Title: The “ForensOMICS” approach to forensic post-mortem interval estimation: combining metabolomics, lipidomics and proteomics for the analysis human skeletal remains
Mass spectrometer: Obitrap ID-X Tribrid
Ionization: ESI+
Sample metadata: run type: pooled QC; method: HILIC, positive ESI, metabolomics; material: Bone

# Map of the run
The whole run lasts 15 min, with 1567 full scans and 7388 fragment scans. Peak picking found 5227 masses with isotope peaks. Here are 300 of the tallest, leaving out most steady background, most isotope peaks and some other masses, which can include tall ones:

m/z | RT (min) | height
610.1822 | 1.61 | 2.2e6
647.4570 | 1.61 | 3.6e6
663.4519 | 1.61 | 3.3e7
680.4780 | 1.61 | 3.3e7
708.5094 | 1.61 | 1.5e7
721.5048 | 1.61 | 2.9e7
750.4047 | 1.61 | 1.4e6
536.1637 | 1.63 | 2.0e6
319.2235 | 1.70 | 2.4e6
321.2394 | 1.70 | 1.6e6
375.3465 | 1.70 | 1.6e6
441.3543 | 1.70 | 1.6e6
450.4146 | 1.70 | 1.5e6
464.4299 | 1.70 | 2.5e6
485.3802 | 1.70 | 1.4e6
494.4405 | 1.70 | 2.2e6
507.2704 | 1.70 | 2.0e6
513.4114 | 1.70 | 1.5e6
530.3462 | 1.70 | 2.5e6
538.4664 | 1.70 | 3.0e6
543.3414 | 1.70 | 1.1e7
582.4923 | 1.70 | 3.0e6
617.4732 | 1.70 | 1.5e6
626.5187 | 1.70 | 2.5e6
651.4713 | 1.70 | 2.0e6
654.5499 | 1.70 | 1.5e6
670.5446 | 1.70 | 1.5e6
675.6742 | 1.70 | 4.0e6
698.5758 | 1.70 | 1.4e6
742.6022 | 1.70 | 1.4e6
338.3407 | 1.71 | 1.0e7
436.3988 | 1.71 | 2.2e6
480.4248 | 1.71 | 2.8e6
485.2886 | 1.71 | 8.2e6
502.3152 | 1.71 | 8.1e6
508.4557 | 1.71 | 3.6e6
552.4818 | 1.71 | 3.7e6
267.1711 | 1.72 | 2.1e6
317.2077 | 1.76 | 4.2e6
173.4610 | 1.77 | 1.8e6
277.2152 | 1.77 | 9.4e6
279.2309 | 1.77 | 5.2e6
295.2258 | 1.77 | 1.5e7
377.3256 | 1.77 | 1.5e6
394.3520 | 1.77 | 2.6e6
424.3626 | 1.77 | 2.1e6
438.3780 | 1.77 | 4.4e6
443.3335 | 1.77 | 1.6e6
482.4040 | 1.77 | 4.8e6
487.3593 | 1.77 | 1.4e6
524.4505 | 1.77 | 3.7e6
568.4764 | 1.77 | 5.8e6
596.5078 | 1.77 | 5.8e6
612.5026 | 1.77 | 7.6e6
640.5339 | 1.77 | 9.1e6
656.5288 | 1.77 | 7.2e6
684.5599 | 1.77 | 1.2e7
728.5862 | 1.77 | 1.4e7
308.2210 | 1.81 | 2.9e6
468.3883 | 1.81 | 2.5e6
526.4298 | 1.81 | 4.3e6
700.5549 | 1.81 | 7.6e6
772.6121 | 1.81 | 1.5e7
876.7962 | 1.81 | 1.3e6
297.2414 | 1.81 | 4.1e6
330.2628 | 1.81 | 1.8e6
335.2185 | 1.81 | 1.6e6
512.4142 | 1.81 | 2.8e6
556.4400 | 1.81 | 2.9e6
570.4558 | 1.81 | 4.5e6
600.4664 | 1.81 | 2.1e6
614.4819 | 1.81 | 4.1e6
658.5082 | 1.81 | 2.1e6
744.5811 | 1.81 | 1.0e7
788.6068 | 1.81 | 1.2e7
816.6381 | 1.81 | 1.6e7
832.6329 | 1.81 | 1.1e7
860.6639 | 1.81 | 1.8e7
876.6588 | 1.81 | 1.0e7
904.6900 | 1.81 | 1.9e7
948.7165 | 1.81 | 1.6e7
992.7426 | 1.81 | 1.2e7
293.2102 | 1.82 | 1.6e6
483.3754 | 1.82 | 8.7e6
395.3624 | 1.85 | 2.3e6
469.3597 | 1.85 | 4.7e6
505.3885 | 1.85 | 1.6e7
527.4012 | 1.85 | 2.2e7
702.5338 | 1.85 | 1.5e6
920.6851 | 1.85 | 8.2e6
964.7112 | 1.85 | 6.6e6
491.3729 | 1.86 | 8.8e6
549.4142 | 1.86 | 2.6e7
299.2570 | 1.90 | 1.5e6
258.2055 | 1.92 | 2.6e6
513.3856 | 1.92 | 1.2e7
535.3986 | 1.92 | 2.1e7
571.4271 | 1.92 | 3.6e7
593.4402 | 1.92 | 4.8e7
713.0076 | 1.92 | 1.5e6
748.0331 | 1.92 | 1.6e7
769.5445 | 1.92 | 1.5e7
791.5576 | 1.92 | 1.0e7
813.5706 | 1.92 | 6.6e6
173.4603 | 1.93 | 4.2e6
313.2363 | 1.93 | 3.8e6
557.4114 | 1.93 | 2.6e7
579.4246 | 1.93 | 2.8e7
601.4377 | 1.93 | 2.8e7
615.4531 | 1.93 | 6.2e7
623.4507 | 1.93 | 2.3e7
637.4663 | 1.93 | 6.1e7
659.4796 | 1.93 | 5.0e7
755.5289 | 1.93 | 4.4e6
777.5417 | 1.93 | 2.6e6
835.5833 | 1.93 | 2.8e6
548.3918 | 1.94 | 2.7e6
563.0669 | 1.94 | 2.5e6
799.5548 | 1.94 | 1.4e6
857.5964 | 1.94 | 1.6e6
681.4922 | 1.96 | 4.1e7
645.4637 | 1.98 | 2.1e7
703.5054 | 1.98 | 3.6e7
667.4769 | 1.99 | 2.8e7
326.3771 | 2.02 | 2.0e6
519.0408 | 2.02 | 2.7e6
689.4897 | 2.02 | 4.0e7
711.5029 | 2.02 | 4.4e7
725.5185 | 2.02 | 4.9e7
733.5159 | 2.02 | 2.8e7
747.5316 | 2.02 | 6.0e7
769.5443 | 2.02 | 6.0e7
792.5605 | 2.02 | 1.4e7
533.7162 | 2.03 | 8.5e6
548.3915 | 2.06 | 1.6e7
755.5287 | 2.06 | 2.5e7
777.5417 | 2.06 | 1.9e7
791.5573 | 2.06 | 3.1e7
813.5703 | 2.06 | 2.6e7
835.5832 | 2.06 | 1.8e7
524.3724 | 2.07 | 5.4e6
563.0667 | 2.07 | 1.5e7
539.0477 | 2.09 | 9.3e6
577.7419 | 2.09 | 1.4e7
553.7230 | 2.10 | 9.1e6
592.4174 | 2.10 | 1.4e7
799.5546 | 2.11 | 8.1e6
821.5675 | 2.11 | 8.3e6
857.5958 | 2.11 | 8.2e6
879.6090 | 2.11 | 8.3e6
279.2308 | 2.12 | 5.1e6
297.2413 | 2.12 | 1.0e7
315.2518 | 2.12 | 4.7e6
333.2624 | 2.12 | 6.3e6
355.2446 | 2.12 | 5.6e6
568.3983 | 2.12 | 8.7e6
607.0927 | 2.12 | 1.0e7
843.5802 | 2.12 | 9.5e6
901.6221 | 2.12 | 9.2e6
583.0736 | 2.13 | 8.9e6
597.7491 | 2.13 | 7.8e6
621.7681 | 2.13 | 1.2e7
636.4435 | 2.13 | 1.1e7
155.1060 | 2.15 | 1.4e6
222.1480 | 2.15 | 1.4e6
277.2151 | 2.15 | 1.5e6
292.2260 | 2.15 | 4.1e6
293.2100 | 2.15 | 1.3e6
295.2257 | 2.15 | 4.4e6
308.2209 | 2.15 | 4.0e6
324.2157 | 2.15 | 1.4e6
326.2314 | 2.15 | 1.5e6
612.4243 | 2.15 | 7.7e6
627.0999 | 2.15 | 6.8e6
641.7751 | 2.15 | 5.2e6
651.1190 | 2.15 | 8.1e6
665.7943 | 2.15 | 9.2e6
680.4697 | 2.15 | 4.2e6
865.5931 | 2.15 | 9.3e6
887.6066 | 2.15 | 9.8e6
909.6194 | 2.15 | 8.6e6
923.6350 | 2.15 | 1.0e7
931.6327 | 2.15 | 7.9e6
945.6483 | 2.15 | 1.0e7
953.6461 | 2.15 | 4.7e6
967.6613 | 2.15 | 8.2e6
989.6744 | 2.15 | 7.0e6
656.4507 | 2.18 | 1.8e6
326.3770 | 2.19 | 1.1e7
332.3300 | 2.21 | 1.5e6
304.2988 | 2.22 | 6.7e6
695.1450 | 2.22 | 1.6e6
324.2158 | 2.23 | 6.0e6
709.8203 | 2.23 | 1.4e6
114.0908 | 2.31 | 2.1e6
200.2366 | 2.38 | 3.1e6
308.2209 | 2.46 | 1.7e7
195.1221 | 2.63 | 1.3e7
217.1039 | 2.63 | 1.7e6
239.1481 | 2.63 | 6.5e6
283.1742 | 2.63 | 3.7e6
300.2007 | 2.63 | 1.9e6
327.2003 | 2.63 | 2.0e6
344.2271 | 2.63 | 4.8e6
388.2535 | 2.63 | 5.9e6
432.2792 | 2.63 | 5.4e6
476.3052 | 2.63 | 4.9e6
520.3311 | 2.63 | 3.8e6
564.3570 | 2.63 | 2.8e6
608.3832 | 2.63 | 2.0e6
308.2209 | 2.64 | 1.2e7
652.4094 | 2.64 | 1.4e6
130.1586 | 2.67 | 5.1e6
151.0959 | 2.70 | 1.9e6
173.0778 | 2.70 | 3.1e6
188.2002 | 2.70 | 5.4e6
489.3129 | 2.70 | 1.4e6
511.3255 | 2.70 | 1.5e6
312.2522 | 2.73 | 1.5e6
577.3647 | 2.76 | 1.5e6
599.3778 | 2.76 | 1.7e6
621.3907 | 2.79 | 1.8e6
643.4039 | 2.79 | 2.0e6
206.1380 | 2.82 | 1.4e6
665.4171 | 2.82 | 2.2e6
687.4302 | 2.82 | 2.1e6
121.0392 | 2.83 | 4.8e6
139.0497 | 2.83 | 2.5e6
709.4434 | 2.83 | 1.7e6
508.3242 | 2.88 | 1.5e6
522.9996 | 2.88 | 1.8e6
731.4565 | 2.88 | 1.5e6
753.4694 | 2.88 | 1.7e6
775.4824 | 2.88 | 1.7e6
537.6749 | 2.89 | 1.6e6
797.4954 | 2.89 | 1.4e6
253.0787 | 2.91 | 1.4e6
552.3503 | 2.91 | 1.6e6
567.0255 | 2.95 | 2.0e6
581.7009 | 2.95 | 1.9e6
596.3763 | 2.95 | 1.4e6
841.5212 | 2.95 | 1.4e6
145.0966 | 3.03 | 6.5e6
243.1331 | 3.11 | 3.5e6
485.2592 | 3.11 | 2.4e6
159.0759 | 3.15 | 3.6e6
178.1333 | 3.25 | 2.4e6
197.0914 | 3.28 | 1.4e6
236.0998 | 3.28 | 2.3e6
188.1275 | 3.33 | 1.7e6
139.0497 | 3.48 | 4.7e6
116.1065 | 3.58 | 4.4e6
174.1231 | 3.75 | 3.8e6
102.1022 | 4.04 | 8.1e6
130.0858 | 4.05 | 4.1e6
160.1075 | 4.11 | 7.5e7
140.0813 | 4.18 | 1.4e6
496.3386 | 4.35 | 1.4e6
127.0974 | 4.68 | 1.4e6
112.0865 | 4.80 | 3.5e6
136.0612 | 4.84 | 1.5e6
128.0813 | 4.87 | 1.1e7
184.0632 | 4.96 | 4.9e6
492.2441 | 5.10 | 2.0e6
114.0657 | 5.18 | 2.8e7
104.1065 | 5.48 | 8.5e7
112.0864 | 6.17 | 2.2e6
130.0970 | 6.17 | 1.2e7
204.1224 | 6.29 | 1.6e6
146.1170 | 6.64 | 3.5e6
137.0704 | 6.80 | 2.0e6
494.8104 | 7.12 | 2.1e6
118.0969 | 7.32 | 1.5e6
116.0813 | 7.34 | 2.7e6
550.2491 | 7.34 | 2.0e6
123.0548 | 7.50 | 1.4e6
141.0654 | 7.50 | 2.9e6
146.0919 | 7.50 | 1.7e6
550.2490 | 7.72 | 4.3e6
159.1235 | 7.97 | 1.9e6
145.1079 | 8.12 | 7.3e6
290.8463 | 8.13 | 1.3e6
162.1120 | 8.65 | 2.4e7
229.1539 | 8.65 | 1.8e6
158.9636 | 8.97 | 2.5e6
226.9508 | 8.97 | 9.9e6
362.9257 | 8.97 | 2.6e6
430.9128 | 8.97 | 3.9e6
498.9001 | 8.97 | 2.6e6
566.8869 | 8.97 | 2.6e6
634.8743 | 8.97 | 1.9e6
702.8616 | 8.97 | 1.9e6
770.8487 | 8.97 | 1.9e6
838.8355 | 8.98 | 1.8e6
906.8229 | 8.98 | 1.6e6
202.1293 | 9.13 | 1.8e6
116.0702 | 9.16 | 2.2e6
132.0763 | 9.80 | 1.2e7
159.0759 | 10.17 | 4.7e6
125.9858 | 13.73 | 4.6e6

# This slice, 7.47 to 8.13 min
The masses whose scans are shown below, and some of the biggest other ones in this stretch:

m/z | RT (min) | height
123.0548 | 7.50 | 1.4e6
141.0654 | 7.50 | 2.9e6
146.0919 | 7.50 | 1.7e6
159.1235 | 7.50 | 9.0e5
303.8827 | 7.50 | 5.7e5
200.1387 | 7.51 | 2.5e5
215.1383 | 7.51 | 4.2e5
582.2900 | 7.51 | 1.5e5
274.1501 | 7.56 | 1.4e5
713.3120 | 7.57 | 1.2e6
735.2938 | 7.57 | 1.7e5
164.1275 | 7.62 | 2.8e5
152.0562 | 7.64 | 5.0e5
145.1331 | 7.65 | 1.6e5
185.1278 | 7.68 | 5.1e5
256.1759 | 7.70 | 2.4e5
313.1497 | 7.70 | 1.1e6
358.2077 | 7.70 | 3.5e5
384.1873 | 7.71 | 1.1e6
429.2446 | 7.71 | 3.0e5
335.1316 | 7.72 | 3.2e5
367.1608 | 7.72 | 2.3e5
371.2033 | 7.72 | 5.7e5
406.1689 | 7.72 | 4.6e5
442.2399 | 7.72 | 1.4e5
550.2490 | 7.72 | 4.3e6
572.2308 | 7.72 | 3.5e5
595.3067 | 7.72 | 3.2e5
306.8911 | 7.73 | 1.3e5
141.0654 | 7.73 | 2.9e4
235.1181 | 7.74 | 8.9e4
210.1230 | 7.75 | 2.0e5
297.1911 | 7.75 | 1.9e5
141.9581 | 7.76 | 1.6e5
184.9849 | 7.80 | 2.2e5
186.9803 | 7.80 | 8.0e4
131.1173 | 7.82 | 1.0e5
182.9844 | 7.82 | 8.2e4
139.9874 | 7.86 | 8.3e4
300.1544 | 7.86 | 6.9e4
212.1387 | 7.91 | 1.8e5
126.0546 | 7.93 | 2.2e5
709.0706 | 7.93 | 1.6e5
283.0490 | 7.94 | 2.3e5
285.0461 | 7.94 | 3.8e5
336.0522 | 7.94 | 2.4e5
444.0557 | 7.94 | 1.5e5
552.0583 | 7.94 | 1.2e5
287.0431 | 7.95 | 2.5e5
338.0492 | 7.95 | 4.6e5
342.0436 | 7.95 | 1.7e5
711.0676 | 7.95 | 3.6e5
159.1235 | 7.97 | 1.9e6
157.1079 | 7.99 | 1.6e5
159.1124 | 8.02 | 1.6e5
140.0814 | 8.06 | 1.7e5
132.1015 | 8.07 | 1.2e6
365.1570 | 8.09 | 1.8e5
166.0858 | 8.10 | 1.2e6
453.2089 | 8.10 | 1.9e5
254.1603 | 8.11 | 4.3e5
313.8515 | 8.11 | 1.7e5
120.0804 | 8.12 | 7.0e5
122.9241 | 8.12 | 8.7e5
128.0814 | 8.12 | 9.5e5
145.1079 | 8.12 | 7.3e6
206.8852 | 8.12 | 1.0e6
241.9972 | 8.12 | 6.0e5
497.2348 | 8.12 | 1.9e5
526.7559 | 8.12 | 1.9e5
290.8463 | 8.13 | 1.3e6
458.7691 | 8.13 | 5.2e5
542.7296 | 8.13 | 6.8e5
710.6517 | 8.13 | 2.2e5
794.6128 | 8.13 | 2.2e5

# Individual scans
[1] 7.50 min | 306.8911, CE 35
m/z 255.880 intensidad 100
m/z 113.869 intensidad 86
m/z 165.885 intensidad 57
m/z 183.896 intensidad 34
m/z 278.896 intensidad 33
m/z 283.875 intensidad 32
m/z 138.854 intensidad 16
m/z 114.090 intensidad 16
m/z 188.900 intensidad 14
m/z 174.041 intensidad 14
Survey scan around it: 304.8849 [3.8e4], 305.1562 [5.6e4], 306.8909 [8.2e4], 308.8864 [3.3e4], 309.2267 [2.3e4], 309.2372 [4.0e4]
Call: Reads as inorganic or metal-containing ion. Estimated probability 0.80.

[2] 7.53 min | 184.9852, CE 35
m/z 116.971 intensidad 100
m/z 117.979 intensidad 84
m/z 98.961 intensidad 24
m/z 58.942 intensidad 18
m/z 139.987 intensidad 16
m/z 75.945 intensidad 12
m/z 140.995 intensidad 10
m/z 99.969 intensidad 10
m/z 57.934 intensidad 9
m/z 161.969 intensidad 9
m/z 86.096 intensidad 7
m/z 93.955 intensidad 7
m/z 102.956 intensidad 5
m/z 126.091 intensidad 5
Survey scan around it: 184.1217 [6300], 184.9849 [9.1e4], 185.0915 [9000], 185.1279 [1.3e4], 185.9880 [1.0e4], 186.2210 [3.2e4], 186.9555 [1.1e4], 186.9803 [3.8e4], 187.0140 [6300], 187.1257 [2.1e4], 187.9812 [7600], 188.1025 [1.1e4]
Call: Reads as inorganic or metal-containing ion. Estimated probability 0.80.

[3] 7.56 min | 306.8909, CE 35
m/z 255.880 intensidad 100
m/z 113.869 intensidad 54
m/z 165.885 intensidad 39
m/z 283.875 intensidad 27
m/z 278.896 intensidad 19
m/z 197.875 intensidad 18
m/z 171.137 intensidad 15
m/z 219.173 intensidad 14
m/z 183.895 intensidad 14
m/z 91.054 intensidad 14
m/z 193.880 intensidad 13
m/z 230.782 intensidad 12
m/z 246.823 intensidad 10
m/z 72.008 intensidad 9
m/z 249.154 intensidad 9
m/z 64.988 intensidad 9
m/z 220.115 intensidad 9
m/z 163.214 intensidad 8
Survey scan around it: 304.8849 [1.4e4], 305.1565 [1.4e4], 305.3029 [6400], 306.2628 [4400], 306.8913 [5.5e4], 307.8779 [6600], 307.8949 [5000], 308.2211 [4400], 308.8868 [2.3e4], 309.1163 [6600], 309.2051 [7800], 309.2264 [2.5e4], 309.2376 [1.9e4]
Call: Reads as inorganic or metal-containing ion. Estimated probability 0.80.

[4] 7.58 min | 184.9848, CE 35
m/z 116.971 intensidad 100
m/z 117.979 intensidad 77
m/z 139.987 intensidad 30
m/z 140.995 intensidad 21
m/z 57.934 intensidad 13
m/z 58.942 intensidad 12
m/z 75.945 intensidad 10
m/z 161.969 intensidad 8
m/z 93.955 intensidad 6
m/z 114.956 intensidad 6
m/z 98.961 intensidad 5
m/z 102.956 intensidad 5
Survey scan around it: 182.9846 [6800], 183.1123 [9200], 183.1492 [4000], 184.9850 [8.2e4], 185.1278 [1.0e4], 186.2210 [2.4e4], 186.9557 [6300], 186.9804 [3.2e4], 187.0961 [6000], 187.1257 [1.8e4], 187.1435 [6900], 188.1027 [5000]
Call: Reads as inorganic or metal-containing ion. Estimated probability 0.80.

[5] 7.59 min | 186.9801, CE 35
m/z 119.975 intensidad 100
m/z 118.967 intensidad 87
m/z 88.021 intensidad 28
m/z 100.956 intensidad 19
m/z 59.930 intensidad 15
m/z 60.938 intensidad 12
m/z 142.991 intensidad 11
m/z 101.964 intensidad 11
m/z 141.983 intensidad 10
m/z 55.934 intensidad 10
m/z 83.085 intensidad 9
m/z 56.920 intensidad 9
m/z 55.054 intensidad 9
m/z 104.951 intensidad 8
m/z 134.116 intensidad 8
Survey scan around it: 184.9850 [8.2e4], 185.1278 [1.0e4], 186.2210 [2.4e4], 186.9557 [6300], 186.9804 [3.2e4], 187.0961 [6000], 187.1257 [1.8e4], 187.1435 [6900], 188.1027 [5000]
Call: Reads as inorganic or metal-containing ion. Estimated probability 0.80. The spectrum may be mixed.

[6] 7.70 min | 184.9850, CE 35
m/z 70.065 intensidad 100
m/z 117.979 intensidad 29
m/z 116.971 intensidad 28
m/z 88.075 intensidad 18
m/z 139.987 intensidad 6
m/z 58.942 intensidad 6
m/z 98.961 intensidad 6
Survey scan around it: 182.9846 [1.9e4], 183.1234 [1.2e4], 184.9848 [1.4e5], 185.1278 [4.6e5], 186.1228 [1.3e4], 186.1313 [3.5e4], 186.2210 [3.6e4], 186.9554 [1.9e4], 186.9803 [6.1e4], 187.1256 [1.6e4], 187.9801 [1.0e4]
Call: Reads as inorganic or metal-containing ion. Estimated probability 0.80. The spectrum may be mixed.

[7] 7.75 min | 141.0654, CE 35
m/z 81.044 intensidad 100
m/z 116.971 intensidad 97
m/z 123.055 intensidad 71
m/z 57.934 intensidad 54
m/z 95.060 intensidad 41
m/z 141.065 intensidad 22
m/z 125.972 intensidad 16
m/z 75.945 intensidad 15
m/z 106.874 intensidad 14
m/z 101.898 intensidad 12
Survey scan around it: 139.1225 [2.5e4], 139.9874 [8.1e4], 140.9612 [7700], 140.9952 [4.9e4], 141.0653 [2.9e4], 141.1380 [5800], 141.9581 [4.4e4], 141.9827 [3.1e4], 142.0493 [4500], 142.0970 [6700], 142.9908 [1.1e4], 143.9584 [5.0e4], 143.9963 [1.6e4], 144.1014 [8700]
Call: [M+H]+ of C6H8N2O2, probably imidazole propionate, O=C(O)CCc1c[nH]cn1. This scan alone may not settle the call. Estimated probability 0.80. The spectrum may be mixed.
Candidates for C6H8N2O2 [M+H]+, with the chance of each: imidazole propionate, O=C(O)CCc1c[nH]cn1, p=80%; 2-(1,2-dihydropyrazin-2-yl)acetic acid, O=C(O)CC1C=NC=CN1, p=3%; other, p=17%
Peak formulas, by exact mass: 81.044 C4H5N2+ loss of C2H4O2; 95.060 C5H7N2+ loss of CH2O2; 123.055 C6H7N2O+ loss of H2O; 141.065 C6H9N2O2+ (precursor)

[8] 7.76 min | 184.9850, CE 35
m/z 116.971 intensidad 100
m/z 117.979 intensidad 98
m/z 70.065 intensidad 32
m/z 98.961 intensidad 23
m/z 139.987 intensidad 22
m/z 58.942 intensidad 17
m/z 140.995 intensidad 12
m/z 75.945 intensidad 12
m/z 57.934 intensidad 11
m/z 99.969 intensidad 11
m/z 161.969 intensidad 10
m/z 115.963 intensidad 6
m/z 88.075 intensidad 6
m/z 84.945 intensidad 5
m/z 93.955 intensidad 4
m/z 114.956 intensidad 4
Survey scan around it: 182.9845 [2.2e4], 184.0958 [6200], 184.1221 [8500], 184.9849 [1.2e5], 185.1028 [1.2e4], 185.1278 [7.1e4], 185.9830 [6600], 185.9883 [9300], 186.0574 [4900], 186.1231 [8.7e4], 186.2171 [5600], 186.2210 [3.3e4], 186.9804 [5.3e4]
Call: Reads as inorganic or metal-containing ion. Estimated probability 0.80.

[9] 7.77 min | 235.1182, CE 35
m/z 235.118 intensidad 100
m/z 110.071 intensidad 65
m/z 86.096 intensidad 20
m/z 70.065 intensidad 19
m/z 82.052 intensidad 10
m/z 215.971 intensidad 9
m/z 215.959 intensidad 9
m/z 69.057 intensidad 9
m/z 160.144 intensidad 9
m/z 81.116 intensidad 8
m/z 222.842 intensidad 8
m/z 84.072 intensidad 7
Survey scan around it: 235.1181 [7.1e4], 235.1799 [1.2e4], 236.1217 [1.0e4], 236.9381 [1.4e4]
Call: [M+H]+ of C11H14N4O2; best candidate, uncertain: Cyclo(his-pro), O=C1C(Cc2cnc[nH]2)N=C(O)C2CCCN12. Estimated probability 0.66.
Candidates for C11H14N4O2 [M+H]+, with the chance of each: Cyclo(his-pro), O=C1C(Cc2cnc[nH]2)N=C(O)C2CCCN12, p=66%; other, p=34%
Peak formulas, by exact mass: 70.065 C4H8N+; 86.096 C5H12N+; 110.071 C5H8N3+; 235.118 C11H15N4O2+ (precursor)

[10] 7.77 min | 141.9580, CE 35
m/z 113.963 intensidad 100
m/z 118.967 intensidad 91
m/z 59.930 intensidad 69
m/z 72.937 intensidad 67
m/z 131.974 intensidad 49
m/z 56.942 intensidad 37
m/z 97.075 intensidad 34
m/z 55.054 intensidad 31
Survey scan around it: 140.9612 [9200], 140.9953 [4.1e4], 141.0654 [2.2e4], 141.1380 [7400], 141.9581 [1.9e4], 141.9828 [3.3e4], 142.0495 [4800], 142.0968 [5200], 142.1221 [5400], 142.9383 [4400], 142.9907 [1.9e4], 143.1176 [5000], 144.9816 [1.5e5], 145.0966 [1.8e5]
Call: Reads as inorganic or metal-containing ion. Estimated probability 0.80. The spectrum may be mixed.

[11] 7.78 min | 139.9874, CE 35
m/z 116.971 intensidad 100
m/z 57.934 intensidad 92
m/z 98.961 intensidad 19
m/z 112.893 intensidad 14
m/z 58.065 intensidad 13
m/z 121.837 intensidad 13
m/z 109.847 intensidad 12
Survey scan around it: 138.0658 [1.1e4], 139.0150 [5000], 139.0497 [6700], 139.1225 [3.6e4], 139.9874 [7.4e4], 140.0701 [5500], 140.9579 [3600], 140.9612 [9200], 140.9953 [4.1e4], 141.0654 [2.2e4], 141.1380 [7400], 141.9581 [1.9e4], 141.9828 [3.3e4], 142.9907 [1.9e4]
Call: Reads as inorganic or metal-containing ion. Estimated probability 0.80.

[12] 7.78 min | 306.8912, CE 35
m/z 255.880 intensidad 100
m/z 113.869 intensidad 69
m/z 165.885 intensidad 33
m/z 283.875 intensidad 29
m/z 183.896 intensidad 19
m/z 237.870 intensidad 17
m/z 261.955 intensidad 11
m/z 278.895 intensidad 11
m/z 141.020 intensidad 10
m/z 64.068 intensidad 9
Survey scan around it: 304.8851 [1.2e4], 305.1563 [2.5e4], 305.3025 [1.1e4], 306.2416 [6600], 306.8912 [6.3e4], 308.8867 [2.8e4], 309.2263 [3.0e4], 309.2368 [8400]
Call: Reads as inorganic or metal-containing ion. Estimated probability 0.80.

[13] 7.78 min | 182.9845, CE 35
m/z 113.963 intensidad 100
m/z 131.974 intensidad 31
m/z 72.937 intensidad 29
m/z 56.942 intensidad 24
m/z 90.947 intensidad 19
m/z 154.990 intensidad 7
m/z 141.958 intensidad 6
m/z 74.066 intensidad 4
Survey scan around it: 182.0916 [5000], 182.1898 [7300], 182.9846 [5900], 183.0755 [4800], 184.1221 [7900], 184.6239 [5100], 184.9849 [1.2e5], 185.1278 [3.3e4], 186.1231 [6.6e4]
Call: Reads as inorganic or metal-containing ion. Estimated probability 0.80.

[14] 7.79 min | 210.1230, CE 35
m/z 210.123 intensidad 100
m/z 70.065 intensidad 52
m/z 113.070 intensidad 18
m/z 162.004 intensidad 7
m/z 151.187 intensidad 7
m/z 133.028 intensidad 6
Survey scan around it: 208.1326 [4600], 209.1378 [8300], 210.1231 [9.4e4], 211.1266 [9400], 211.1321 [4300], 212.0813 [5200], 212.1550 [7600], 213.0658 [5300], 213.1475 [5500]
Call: Composition C10H16N3O2+; not identified further. Estimated probability 0.90.
Peak formulas, by exact mass: 70.065 C4H8N+; 113.070 C5H9N2O+ loss of C5H7NO; 210.123 C10H16N3O2+ (precursor)

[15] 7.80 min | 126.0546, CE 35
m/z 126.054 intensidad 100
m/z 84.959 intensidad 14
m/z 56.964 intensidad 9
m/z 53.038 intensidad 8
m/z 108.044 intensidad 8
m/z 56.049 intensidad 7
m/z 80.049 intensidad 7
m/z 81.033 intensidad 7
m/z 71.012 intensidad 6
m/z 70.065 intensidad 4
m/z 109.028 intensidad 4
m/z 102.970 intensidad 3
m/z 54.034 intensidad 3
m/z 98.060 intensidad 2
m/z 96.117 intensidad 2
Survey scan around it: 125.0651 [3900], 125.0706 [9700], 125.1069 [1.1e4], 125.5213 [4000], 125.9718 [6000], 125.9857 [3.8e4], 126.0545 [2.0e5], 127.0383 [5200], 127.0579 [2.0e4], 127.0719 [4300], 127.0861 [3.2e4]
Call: Likely formula C6H7NO2 ([M+H]+, ion C6H8NO2+). Estimated probability 0.79.
Candidates for C6H7NO2 [M+H]+, with the chance of each: 7-methyl-4H-1,4-oxazepin-5-one, CC1=CC(=O)NC=CO1, p=9%; 2-methyl-4H-1,4-oxazepin-5-one, CC1=CNC(=O)C=CO1, p=6%; Cc1occc(=O)c1N (in silico), p=4%; 2-methyl-1,4-oxazepin-6-ol, CC1=CN=CC(O)=CO1, p=3%; Cc1c(N)occc1=O (in silico), p=3%; other, p=75%
Peak formulas, by exact mass: 53.038 C4H5+ loss of C2H3NO2; 54.034 C3H4N+ loss of C3H4O2; 56.049 C3H6N+ loss of C3H2O2; 70.065 C4H8N+ loss of C2O2; 71.012 C3H3O2+ loss of C3H5N; 80.049 C5H6N+ loss of CH2O2; 81.033 C5H5O+ loss of CH3NO; 98.060 C5H8NO+ loss of CO; 108.044 C6H6NO+ loss of H2O; 109.028 C6H5O2+ loss of NH3; 126.054 C6H8NO2+ (precursor)

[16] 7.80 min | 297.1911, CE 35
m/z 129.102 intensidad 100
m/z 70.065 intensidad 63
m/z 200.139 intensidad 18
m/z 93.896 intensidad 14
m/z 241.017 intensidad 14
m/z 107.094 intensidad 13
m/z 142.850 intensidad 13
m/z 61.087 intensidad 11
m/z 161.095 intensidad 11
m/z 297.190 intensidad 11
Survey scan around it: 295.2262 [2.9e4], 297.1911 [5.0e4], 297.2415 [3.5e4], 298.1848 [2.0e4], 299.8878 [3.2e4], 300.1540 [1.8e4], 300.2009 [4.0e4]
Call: Tentative composition C14H25N4O3+. Estimated probability 0.62.
Peak formulas, by exact mass: 70.065 C4H8N+; 129.102 C6H13N2O+; 161.095 C11H13O+; 200.139 C9H18N3O2+ loss of C5H7NO; 297.190 C14H25N4O3+ (precursor)

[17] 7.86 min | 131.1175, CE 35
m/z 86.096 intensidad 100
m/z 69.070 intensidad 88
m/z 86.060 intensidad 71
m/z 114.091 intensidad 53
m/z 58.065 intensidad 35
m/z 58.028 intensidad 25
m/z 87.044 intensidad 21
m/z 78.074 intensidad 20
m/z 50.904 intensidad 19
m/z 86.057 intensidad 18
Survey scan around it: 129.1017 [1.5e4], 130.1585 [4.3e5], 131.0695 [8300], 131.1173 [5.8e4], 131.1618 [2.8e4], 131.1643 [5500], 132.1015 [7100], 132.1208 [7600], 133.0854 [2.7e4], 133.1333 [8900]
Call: Likely formula C6H14N2O ([M+H]+, ion C6H15N2O+). Estimated probability 0.86.
Candidates for C6H14N2O [M+H]+, with the chance of each: N-(5-aminopentyl)formamide, NCCCCCNC=O, p=34%; other, p=66%
Peak formulas, by exact mass: 58.028 C2H4NO+ loss of C4H11N; 58.065 C3H8N+ loss of C3H7NO; 69.070 C5H9+ loss of CH6N2O; 86.060 C4H8NO+ loss of C2H7N; 86.096 C5H12N+ loss of CH3NO; 114.091 C6H12NO+ loss of NH3

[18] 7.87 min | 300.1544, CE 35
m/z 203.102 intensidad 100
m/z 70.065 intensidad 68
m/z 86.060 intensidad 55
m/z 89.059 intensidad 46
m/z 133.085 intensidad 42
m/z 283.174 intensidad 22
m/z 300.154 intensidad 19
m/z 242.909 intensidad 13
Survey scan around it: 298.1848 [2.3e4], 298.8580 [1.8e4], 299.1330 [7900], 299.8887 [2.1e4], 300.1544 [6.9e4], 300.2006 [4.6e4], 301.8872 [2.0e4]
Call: Likely formula C13H21N3O5 ([M+H]+, ion C13H22N3O5+). Estimated probability 0.99.
Peak formulas, by exact mass: 70.065 C4H8N+; 86.060 C4H8NO+; 89.059 C4H9O2+; 133.085 C6H13O3+; 203.102 C8H15N2O4+ loss of C5H7NO; 300.154 C13H22N3O5+ (precursor)

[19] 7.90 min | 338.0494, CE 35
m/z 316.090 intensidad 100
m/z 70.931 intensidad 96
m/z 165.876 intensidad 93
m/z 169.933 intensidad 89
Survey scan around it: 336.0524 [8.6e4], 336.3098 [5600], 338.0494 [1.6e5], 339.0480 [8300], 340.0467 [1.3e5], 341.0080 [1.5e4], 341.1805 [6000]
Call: Reads as inorganic or metal-containing ion. Estimated probability 0.65.

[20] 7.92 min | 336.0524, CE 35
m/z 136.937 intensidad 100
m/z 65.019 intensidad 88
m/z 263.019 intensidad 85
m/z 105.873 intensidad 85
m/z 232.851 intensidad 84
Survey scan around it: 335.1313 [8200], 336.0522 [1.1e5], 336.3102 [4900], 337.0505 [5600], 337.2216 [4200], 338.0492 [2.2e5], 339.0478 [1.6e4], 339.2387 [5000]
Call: Reads as inorganic or metal-containing ion. Estimated probability 0.65.

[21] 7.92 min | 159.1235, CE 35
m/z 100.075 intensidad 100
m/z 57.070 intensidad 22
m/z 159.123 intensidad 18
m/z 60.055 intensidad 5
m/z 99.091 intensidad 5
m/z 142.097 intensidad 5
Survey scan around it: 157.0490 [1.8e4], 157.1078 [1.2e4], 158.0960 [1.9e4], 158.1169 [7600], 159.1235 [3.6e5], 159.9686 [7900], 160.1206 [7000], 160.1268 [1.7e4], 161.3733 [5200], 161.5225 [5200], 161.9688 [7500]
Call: Likely formula C6H14N4O ([M+H]+, ion C6H15N4O+). Estimated probability 0.99.
Peak formulas, by exact mass: 57.070 C4H9+; 99.091 C5H11N2+ loss of CH4N2O; 100.075 C5H10NO+ loss of CH5N3; 142.097 C6H12N3O+ loss of NH3; 159.123 C6H15N4O+ (precursor)

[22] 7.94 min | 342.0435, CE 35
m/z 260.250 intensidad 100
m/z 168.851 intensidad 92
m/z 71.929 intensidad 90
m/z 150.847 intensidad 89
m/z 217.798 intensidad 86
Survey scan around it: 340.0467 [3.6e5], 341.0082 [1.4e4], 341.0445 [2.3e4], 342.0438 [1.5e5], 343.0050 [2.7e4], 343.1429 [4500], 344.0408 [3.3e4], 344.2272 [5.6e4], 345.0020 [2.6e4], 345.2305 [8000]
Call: Reads as inorganic or metal-containing ion. Estimated probability 0.65.

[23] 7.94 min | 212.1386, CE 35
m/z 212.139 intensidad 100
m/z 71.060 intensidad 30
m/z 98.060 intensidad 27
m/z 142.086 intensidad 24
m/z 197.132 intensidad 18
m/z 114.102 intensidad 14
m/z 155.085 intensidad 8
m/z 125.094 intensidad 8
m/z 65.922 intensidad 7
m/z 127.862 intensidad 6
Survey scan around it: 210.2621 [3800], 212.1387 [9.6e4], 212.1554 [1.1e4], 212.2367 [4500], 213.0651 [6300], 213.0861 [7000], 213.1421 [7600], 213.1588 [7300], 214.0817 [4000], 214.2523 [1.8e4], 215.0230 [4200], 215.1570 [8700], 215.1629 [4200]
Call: Composition C10H18N3O2+; not identified further. Estimated probability 1.00.
Peak formulas, by exact mass: 71.060 C3H7N2+; 98.060 C5H8NO+; 114.102 C5H12N3+ loss of C5H6O2; 142.086 C7H12NO2+ loss of C3H6N2; 212.139 C10H18N3O2+ (precursor)

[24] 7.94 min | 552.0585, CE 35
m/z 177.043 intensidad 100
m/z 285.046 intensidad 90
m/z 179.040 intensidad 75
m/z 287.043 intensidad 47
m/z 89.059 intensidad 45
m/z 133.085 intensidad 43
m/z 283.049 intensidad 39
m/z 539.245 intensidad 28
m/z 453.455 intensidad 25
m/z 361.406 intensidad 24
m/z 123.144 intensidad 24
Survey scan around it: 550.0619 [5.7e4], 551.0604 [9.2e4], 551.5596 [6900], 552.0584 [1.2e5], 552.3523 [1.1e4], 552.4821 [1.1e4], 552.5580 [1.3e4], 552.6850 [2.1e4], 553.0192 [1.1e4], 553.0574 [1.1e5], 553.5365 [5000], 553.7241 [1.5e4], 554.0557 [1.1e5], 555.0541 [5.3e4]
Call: Unassigned.

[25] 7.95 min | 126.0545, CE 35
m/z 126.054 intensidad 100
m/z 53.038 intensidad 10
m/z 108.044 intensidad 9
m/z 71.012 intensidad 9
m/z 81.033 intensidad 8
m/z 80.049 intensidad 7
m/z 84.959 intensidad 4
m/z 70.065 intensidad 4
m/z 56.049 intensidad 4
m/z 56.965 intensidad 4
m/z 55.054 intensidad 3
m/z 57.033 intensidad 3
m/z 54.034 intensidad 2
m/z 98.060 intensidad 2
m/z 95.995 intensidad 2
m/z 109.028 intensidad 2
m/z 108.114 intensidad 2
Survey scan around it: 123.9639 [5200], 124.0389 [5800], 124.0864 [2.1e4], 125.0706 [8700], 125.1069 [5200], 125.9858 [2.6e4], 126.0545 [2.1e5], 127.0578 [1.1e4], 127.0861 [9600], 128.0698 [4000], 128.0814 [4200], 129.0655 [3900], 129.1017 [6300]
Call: Likely formula C6H7NO2 ([M+H]+, ion C6H8NO2+). Estimated probability 0.97.
Candidates for C6H7NO2 [M+H]+, with the chance of each: 2-methyl-4H-1,4-oxazepin-5-one, CC1=CNC(=O)C=CO1, p=6%; Cc1occc(=O)c1N (in silico), p=4%; Cc1c(N)occc1=O (in silico), p=3%; other, p=87%
Peak formulas, by exact mass: 53.038 C4H5+ loss of C2H3NO2; 54.034 C3H4N+ loss of C3H4O2; 55.054 C4H7+ loss of C2HNO2; 56.049 C3H6N+ loss of C3H2O2; 57.033 C3H5O+ loss of C3H3NO; 70.065 C4H8N+ loss of C2O2; 71.012 C3H3O2+ loss of C3H5N; 80.049 C5H6N+ loss of CH2O2; 81.033 C5H5O+ loss of CH3NO; 98.060 C5H8NO+ loss of CO; 108.044 C6H6NO+ loss of H2O; 109.028 C6H5O2+ loss of NH3; 126.054 C6H8NO2+ (precursor)

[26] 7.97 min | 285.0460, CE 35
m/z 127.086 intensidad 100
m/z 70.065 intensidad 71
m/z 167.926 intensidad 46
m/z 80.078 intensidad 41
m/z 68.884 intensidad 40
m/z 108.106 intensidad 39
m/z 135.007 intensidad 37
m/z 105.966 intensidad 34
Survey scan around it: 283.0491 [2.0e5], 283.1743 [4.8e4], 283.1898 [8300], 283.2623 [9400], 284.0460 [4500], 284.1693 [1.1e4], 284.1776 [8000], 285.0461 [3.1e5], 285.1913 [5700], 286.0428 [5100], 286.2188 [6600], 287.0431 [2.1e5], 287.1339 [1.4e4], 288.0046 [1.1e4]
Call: [M+H]+ of C10H12N4O2S2; probably Sulfaethidole, CCc1nnc(NS(=O)(=O)c2ccc(N)cc2)s1 or a near isomer. This scan alone may not settle the call. Estimated probability 0.77.
Candidates for C10H12N4O2S2 [M+H]+, with the chance of each: Sulfaethidole, CCc1nnc(NS(=O)(=O)c2ccc(N)cc2)s1, p=35%; other, p=65%
Peak formulas, by exact mass: 70.065 C4H8N+; 127.086 C6H11N2O+

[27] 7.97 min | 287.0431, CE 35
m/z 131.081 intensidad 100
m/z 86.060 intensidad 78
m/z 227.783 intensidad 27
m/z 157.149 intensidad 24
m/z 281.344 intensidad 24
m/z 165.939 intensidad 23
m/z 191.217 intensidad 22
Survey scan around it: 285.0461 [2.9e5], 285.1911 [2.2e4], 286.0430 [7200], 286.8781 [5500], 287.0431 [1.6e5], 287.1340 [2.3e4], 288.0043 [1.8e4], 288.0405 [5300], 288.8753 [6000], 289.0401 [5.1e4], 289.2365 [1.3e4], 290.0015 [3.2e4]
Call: Not annotated.

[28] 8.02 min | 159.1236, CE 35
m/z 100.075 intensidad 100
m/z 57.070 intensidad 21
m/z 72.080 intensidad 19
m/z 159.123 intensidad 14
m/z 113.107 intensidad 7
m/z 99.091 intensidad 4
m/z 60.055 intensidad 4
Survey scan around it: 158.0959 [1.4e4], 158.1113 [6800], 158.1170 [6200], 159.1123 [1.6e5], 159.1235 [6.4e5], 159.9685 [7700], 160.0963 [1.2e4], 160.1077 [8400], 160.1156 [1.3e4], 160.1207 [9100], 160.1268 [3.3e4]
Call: Likely formula C6H14N4O ([M+H]+, ion C6H15N4O+). Estimated probability 0.98.
Peak formulas, by exact mass: 57.070 C4H9+; 72.080 C4H10N+ loss of C2H5N3O; 99.091 C5H11N2+ loss of CH4N2O; 100.075 C5H10NO+ loss of CH5N3; 159.123 C6H15N4O+ (precursor)

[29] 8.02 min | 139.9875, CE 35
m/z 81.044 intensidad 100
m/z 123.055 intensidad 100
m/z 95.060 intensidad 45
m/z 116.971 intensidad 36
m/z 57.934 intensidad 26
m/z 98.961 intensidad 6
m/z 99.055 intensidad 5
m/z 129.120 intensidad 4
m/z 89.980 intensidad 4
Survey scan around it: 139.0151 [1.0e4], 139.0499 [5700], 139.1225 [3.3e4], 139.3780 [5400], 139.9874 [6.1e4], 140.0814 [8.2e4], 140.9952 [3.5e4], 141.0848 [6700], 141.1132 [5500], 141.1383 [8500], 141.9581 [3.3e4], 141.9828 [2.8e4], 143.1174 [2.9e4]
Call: Reads as inorganic or metal-containing ion. This scan alone may not settle the call. Estimated probability 0.78. The spectrum may be mixed.

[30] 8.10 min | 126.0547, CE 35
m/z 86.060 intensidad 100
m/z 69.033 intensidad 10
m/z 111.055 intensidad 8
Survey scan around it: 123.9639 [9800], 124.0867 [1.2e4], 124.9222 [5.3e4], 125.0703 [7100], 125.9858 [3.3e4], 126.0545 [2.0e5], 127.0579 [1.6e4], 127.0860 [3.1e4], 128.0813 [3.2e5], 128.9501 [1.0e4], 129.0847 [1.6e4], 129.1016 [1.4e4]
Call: Composition C6H8NO2+; not identified further. Estimated probability 0.99.
Peak formulas, by exact mass: 69.033 C4H5O+ loss of C2H3NO

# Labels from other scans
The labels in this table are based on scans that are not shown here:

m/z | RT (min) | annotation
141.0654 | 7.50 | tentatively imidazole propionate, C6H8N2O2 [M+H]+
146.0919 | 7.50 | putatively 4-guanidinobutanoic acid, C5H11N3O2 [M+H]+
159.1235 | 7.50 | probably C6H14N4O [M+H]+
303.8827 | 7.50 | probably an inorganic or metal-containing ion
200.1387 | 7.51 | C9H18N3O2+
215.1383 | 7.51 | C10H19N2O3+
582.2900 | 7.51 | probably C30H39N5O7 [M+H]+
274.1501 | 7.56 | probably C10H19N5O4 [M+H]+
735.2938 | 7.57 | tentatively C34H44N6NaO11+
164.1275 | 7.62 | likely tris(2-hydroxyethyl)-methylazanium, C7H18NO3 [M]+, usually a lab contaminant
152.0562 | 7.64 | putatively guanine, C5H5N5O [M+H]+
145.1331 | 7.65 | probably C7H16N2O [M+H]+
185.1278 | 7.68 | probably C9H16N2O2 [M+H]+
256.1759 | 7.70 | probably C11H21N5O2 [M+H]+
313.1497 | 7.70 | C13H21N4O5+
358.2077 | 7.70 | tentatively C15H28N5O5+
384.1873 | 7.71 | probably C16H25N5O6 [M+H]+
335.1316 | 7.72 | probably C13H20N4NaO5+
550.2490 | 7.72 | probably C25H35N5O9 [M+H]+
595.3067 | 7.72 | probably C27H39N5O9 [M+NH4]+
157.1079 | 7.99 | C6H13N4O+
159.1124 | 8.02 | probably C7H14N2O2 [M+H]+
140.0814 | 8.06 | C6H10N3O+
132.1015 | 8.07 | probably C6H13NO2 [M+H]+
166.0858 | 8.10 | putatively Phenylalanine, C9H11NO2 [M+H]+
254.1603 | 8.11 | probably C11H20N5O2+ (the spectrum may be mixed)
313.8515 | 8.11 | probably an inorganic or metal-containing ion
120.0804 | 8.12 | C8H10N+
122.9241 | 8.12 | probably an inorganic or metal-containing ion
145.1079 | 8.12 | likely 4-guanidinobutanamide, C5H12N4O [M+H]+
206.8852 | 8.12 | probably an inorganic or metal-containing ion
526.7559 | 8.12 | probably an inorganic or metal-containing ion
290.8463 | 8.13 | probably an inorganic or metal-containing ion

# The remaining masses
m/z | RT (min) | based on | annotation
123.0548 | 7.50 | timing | probably [M+H-H2O]+ of the molecule that gives 141.0654 (tentatively imidazole propionate)
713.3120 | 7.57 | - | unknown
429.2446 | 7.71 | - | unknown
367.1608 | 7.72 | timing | probably [M+H-NH3]+ of the molecule that gives 384.1873 (C16H25N5O6)
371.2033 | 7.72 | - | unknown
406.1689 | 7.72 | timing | probably [M+Na]+ of the molecule that gives 384.1873 (C16H25N5O6)
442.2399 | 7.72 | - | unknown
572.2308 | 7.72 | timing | probably [M+Na]+ of the molecule that gives 550.2490 (C25H35N5O9)
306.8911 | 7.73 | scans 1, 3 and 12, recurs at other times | probably an inorganic or metal-containing ion (perhaps background, or a peak's tail)
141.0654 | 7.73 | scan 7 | likely imidazole propionate, C6H8N2O2 [M+H]+ (the spectrum may be mixed)
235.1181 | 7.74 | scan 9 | tentatively Cyclo(his-pro), C11H14N4O2 [M+H]+
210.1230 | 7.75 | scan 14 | C10H16N3O2+
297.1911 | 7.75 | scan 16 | tentatively C14H25N4O3+
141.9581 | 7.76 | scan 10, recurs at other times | probably an inorganic or metal-containing ion (perhaps background, or a peak's tail)
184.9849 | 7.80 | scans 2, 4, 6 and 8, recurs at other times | probably an inorganic or metal-containing ion (perhaps background, or a peak's tail)
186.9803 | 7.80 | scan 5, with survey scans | probably an isotope peak of 184.9849
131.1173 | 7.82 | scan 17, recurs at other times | probably C6H14N2O [M+H]+ (perhaps background, or a peak's tail)
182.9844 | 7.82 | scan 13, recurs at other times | probably an inorganic or metal-containing ion (perhaps background, or a peak's tail)
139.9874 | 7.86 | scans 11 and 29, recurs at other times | probably an inorganic or metal-containing ion (perhaps background, or a peak's tail)
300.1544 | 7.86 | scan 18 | probably C13H21N3O5 [M+H]+
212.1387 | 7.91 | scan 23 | C10H18N3O2+
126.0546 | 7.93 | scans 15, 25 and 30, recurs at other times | probably C6H7NO2 [M+H]+ (perhaps background, or a peak's tail)
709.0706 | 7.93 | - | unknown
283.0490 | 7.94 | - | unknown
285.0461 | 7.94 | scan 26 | likely Sulfaethidole or an isomer, C10H12N4O2S2 [M+H]+, often an added standard
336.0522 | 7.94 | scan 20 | probably an inorganic or metal-containing ion
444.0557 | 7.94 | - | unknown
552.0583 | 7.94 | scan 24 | unknown
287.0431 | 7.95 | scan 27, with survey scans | probably an isotope peak of 285.0461
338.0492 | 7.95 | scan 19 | probably an inorganic or metal-containing ion
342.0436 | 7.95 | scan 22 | probably an inorganic or metal-containing ion
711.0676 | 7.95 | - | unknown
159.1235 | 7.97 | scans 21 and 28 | probably C6H14N4O [M+H]+
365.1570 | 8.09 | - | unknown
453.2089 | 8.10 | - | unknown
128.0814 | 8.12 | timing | probably [M+H-NH3]+ of the molecule that gives 145.1079 (likely 4-guanidinobutanamide)
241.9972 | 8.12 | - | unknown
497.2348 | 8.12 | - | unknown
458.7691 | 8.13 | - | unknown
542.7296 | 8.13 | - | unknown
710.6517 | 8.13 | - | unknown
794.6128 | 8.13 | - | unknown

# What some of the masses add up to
- At 7.50 min, 2 masses probably come from one molecule, tentatively imidazole propionate (C6H8N2O2): 141.0654 [M+H]+ and 123.0548 [M+H-H2O]+.
- At 7.71 min, 3 masses probably come from one molecule, C16H25N5O6: 384.1873 [M+H]+, 406.1689 [M+Na]+ and 367.1608 [M+H-NH3]+.
- At 7.72 min, 2 masses probably come from one molecule, C25H35N5O9: 550.2490 [M+H]+ and 572.2308 [M+Na]+.
- At 8.12 min, 2 masses probably come from one molecule, likely 4-guanidinobutanamide (C5H12N4O): 145.1079 [M+H]+ and 128.0814 [M+H-NH3]+.